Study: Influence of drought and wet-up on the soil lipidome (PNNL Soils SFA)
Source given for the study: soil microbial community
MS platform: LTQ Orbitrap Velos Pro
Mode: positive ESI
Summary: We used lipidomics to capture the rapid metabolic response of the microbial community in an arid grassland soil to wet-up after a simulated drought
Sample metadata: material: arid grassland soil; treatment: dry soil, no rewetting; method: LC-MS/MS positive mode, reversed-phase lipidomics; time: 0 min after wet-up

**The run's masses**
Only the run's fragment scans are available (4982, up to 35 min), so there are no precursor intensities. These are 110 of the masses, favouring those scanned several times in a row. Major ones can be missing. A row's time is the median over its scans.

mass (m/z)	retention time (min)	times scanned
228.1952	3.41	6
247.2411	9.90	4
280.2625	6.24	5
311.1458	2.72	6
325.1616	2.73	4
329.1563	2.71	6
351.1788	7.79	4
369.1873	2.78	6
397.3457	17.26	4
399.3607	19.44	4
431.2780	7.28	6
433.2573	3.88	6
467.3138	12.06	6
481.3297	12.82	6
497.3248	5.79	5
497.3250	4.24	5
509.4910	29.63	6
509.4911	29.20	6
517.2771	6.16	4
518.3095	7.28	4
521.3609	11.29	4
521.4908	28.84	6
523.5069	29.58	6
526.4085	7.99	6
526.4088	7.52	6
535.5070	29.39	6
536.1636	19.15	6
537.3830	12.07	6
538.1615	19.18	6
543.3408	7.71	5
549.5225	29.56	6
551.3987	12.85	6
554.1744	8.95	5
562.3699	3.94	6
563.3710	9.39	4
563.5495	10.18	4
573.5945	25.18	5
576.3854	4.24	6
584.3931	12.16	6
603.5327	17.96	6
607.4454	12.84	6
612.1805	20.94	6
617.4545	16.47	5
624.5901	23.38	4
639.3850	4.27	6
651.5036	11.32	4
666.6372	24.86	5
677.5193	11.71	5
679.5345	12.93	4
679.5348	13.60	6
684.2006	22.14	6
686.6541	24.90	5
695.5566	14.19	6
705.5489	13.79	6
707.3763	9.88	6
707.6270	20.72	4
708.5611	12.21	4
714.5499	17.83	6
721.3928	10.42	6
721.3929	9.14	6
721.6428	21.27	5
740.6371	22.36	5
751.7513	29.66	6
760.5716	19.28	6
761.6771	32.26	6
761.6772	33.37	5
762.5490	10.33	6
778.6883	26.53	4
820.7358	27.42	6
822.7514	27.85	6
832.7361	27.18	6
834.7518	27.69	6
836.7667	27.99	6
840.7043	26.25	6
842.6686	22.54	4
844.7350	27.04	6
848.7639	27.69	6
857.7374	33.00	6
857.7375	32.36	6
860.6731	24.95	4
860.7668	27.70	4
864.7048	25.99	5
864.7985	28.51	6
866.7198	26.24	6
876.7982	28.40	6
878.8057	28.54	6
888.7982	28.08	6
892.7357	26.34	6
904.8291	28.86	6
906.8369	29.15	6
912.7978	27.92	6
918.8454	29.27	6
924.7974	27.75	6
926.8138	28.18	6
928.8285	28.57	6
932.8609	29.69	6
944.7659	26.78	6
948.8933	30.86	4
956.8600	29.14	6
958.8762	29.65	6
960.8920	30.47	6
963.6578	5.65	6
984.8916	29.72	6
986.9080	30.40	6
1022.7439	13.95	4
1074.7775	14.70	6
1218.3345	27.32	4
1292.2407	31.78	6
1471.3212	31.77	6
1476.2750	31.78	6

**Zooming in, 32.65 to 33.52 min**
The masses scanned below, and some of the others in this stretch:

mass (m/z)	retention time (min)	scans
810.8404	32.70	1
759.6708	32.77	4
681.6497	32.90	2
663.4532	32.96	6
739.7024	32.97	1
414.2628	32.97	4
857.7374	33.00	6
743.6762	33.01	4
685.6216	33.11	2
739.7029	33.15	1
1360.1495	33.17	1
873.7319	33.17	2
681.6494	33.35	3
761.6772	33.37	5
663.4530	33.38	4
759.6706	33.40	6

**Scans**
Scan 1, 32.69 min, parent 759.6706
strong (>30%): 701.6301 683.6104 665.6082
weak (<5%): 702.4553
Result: Formula candidates: C44H92N2O5P+, score 0.10.

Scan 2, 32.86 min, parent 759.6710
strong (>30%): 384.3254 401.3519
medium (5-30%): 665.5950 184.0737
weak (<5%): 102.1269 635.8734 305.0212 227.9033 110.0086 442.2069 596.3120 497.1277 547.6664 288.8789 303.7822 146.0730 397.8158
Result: Formula candidates: C44H92N2O5P+, score 0.25.

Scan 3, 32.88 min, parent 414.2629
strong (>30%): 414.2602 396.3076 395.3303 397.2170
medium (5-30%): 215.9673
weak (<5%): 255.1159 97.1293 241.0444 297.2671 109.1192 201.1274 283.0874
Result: Ion formula C25H36NO4+; adduct and structure open. This scan alone may not settle the call. Some main peaks are unassigned, so the spectrum may be mixed.

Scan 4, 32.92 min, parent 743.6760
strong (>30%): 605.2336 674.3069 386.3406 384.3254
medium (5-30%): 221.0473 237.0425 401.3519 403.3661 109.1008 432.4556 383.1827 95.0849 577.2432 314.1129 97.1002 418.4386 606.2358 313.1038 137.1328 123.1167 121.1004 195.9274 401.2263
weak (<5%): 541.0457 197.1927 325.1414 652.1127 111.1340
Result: Small ions: 123.1167 C9H15+, 121.1004 C9H13+, 109.1008 C8H13+, 95.0849 C7H11+.

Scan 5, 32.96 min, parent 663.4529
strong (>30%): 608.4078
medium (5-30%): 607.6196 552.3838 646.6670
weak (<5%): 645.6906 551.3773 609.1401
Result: Ion formula C42H64O4P+; adduct and structure open. This scan alone may not settle the call. Some main peaks are unassigned, so the spectrum may be mixed.

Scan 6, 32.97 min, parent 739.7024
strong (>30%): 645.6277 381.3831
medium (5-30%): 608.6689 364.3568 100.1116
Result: Formula candidates: C49H91N2O2+, score 0.51. If C49H91N2O2+: fragment formulas: 645.6277 C42H81N2O2+, 608.6689 C41H86NO+, 381.3831 C24H49N2O+, 364.3568 C24H46NO+, 100.1116 C6H14N+.

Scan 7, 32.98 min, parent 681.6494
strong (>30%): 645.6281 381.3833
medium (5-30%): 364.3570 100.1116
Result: Tentatively CCCCCCC(O)CCCCCCCCCCC(=O)NCCCCCCNC(=O)CCCCCCCCCCC(O)CCCCCC or a related isomer (C42H84N2O4, [M+H]+). Class: Fatty Acyls.
Fragment ions:
m/z 100.1116 C6H14N+
m/z 364.3570 C24H46NO+
m/z 381.3833 C24H49N2O+
m/z 645.6281 C42H81N2O2+ (loss of 2 H2O)

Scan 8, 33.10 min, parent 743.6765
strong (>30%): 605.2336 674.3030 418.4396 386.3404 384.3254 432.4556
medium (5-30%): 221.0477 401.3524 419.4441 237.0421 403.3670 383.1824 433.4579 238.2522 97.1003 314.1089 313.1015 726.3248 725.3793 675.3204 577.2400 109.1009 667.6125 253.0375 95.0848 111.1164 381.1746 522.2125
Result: Tentative composition C49H88N2NaO+. This scan alone may not settle the call.

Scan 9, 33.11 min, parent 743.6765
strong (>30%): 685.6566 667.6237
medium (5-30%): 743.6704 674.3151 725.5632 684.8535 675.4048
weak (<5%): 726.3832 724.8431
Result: Tentative composition C49H88N2NaO+. This scan alone may not settle the call.

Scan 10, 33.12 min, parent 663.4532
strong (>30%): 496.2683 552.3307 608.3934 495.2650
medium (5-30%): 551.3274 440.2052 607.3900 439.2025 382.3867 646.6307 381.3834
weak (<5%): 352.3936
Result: Ion formula C42H64O4P+; adduct and structure open. Some main peaks are unassigned, so the spectrum may be mixed.

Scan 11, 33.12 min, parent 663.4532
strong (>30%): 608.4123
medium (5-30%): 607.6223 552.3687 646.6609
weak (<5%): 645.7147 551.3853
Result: Likely Tris(2,4-di-tert-butylphenyl)phosphate, CC(C)(C)c1ccc(OP(=O)(Oc2ccc(C(C)(C)C)cc2C(C)(C)C)Oc2ccc(C(C)(C)C)cc2C(C)(C)C)c(C(C)(C)C)c1 (C42H63O4P, [M+H]+). Class: Organic phosphoric acids and derivatives. This scan alone may not settle the call.
Ranked candidates for C42H63O4P [M+H]+:
0.77 Tris(2,4-di-tert-butylphenyl)phosphate, CC(C)(C)c1ccc(OP(=O)(Oc2ccc(C(C)(C)C)cc2C(C)(C)C)Oc2ccc(C(C)(C)C)cc2C(C)(C)C)c(C(C)(C)C)c1
0.23 something else
Fragment ions:
m/z 552.3687 C35H53O3P+•

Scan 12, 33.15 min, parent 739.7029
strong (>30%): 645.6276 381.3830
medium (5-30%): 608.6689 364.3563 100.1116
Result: Formula candidates: C49H91N2O2+, score 0.66. If C49H91N2O2+: fragments: 645.6276 C42H81N2O2+, 608.6689 C41H86NO+, 381.3830 C24H49N2O+, 364.3563 C24H46NO+, 100.1116 C6H14N+.

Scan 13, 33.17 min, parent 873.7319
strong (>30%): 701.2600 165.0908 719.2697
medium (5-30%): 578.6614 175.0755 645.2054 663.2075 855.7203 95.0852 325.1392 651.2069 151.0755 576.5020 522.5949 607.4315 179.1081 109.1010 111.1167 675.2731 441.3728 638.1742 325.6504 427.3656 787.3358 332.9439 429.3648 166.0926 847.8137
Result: Mass differences fit H2O to 855.7203. Small ions: 165.0908 C10H13O2+, 151.0755 C9H11O2+, 111.1167 C8H15+, 109.1010 C8H13+, 95.0852 C7H11+.

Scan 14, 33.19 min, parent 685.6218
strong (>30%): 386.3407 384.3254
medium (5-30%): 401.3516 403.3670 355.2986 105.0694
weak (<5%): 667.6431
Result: Tentative composition C44H81N2O3+.
Ranked candidates for C44H80N2O3 [M+H]+:
0.15 CCCCCCCCCCCCCCCCCC(=O)NCc1cccc(CNC(=O)CCCCCCCCCCC(O)CCCCCC)c1
0.04 CCCCCCCCCCCCCCCCCC(=O)NCc1ccc(CNC(=O)CCCCCCCCCCC(O)CCCCCC)cc1 (in silico)
0.81 something else
Fragment ions:
m/z 105.0694 C8H9+
m/z 355.2986 C25H39O+
m/z 384.3254 C26H42NO+
m/z 386.3407 C26H44NO+
m/z 401.3516 C26H45N2O+
m/z 403.3670 C26H47N2O+

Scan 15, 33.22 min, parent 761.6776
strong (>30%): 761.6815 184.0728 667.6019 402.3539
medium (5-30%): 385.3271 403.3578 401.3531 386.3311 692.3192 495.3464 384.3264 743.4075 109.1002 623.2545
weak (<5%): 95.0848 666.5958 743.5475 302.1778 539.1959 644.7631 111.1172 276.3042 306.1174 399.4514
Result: Small ions: 109.1002 C8H13+, 95.0848 C7H11+.

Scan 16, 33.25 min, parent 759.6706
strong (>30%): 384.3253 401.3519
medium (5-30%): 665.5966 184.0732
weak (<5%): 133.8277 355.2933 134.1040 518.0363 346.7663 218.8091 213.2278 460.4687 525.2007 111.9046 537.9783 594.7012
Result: Formula candidates: C44H92N2O5P+, score 0.14.

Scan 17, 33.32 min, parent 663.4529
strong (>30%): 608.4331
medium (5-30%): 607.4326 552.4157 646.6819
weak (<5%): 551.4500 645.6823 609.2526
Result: Likely Tris(2,4-di-tert-butylphenyl)phosphate, CC(C)(C)c1ccc(OP(=O)(Oc2ccc(C(C)(C)C)cc2C(C)(C)C)Oc2ccc(C(C)(C)C)cc2C(C)(C)C)c(C(C)(C)C)c1 (C42H63O4P, [M+H]+). Class: Organic phosphoric acids and derivatives. This scan alone may not settle the call.
Ranked candidates for C42H63O4P [M+H]+:
0.77 Tris(2,4-di-tert-butylphenyl)phosphate, CC(C)(C)c1ccc(OP(=O)(Oc2ccc(C(C)(C)C)cc2C(C)(C)C)Oc2ccc(C(C)(C)C)cc2C(C)(C)C)c(C(C)(C)C)c1
0.23 something else
Fragment ions:
m/z 608.4331 C39H61O3P+•

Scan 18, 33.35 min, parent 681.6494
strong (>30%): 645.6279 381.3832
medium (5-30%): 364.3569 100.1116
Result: Tentatively CCCCCCC(O)CCCCCCCCCCC(=O)NCCCCCCNC(=O)CCCCCCCCCCC(O)CCCCCC or a related isomer (C42H84N2O4, [M+H]+). Class: Fatty Acyls.
Fragment ions:
m/z 100.1116 C6H14N+
m/z 364.3569 C24H46NO+
m/z 381.3832 C24H49N2O+
m/z 645.6279 C42H81N2O2+ (loss of 2 H2O)

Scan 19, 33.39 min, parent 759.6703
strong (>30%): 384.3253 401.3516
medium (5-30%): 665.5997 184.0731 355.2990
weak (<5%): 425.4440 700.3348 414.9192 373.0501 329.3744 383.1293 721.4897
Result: Formula candidates: C44H92N2O5P+, score 0.30.

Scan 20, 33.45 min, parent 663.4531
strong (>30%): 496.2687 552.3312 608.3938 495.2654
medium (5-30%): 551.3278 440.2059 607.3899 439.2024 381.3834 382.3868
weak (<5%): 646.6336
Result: Ion formula C42H64O4P+; adduct and structure open.

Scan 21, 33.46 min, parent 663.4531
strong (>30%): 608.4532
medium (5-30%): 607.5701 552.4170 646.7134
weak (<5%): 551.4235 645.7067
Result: Ion formula C42H64O4P+; adduct and structure open. This scan alone may not settle the call. Some main peaks are unassigned, so the spectrum may be mixed.

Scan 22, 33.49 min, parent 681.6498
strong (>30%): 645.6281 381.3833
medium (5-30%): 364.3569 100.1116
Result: Tentatively CCCCCCC(O)CCCCCCCCCCC(=O)NCCCCCCNC(=O)CCCCCCCCCCC(O)CCCCCC or a related isomer (C42H84N2O4, [M+H]+). Class: Fatty Acyls.
Fragment ions:
m/z 100.1116 C6H14N+
m/z 364.3569 C24H46NO+
m/z 381.3833 C24H49N2O+
m/z 645.6281 C42H81N2O2+ (loss of 2 H2O)

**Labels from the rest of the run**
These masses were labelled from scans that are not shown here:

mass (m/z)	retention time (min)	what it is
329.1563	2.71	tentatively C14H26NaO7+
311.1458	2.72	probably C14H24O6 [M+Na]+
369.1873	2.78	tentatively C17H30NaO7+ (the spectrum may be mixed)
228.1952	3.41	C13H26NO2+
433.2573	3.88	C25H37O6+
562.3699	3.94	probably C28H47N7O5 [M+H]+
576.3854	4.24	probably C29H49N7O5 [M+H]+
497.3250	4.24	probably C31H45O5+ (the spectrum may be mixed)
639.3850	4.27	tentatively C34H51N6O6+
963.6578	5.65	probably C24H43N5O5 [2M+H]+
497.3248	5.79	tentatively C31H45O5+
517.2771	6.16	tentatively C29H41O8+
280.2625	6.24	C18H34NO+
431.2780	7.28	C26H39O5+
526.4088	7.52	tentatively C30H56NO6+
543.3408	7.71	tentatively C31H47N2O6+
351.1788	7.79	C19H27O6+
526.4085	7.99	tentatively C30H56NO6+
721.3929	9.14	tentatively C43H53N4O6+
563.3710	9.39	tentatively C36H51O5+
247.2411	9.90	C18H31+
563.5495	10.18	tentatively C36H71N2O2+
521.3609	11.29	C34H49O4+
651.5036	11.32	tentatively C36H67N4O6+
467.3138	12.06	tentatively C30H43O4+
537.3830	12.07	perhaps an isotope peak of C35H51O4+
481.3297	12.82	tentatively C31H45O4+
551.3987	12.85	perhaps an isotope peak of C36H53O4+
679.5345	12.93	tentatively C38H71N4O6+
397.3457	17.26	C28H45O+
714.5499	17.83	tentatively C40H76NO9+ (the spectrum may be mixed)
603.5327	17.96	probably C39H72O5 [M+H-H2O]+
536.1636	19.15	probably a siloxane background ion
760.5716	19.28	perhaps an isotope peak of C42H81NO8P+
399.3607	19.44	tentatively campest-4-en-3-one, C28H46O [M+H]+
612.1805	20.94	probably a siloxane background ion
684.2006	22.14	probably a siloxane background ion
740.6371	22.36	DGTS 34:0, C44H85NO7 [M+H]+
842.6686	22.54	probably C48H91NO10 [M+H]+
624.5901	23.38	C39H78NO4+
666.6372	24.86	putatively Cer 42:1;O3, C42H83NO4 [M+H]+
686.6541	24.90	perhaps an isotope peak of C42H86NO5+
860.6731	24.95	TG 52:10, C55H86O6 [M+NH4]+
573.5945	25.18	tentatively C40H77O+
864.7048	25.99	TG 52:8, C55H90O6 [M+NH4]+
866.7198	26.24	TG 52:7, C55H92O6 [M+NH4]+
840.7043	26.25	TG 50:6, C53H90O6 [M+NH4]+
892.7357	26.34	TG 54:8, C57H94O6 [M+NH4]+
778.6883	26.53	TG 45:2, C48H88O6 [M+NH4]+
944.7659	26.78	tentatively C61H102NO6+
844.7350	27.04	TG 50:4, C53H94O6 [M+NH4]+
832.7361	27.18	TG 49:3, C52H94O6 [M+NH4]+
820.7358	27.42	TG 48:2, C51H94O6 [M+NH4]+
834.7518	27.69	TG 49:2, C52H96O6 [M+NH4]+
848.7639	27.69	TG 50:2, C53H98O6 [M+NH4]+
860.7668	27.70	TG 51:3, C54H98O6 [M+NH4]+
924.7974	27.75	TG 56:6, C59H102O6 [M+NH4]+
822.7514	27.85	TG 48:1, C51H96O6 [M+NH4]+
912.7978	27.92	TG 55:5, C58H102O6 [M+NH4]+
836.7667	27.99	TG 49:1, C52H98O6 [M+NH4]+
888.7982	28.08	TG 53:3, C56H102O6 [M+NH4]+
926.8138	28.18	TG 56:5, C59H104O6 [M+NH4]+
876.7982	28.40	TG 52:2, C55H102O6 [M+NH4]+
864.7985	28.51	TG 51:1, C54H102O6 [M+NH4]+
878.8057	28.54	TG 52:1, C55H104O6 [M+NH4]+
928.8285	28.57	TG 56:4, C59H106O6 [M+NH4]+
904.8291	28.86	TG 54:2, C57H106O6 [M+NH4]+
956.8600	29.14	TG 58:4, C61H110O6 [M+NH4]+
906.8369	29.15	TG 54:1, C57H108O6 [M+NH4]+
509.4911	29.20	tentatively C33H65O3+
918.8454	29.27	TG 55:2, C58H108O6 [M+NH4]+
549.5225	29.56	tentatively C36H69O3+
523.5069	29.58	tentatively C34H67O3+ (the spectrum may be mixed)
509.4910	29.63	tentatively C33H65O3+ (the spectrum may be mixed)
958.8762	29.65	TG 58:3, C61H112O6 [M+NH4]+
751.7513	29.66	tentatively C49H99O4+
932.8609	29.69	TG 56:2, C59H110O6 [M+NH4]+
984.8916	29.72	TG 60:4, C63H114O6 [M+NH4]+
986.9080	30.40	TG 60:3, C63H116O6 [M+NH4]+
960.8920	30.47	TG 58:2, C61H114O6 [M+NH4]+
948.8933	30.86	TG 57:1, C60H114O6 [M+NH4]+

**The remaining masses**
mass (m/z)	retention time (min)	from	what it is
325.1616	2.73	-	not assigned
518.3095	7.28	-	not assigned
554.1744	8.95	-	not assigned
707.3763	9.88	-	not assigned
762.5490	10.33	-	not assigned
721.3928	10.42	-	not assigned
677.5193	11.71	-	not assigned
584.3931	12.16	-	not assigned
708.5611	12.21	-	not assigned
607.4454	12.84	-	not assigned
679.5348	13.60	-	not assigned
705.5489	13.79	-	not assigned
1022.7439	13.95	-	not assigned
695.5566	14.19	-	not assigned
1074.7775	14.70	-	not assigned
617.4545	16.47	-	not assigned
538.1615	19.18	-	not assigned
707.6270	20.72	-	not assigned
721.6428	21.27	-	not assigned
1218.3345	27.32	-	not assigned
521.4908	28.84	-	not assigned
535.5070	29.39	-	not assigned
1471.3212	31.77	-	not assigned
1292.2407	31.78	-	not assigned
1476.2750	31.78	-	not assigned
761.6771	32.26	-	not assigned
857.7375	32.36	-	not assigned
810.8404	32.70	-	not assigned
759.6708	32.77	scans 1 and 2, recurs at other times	not assigned (perhaps background, or a peak's tail)
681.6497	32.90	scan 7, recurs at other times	tentatively CCCCCCC(O)CCCCCCCCCCC(=O)NCCCCCCNC(=O)CCCCCCCCCCC(O)CCCCCC or an isomer, C42H84N2O4 [M+H]+, usually a lab contaminant (perhaps background, or a peak's tail)
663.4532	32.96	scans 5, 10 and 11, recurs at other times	likely Tris(2,4-di-tert-butylphenyl)phosphate, C42H63O4P [M+H]+, usually a lab contaminant (perhaps background, or a peak's tail)
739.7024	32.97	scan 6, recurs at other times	not assigned (perhaps background, or a peak's tail)
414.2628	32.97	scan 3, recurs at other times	probably C25H36NO4+ (the spectrum may be mixed) (perhaps background, or a peak's tail)
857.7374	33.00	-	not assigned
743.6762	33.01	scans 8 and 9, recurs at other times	tentatively C49H88N2NaO+ (perhaps background, or a peak's tail)
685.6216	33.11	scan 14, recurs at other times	tentatively C44H81N2O3+ (perhaps background, or a peak's tail)
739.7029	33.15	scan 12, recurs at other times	not assigned (perhaps background, or a peak's tail)
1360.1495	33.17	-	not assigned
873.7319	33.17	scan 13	not assigned
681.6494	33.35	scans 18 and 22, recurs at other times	tentatively CCCCCCC(O)CCCCCCCCCCC(=O)NCCCCCCNC(=O)CCCCCCCCCCC(O)CCCCCC or an isomer, C42H84N2O4 [M+H]+, usually a lab contaminant (perhaps background, or a peak's tail)
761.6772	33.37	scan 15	not assigned
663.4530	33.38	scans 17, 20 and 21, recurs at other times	likely Tris(2,4-di-tert-butylphenyl)phosphate, C42H63O4P [M+H]+, usually a lab contaminant (perhaps background, or a peak's tail)
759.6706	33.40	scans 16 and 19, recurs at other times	not assigned (perhaps background, or a peak's tail)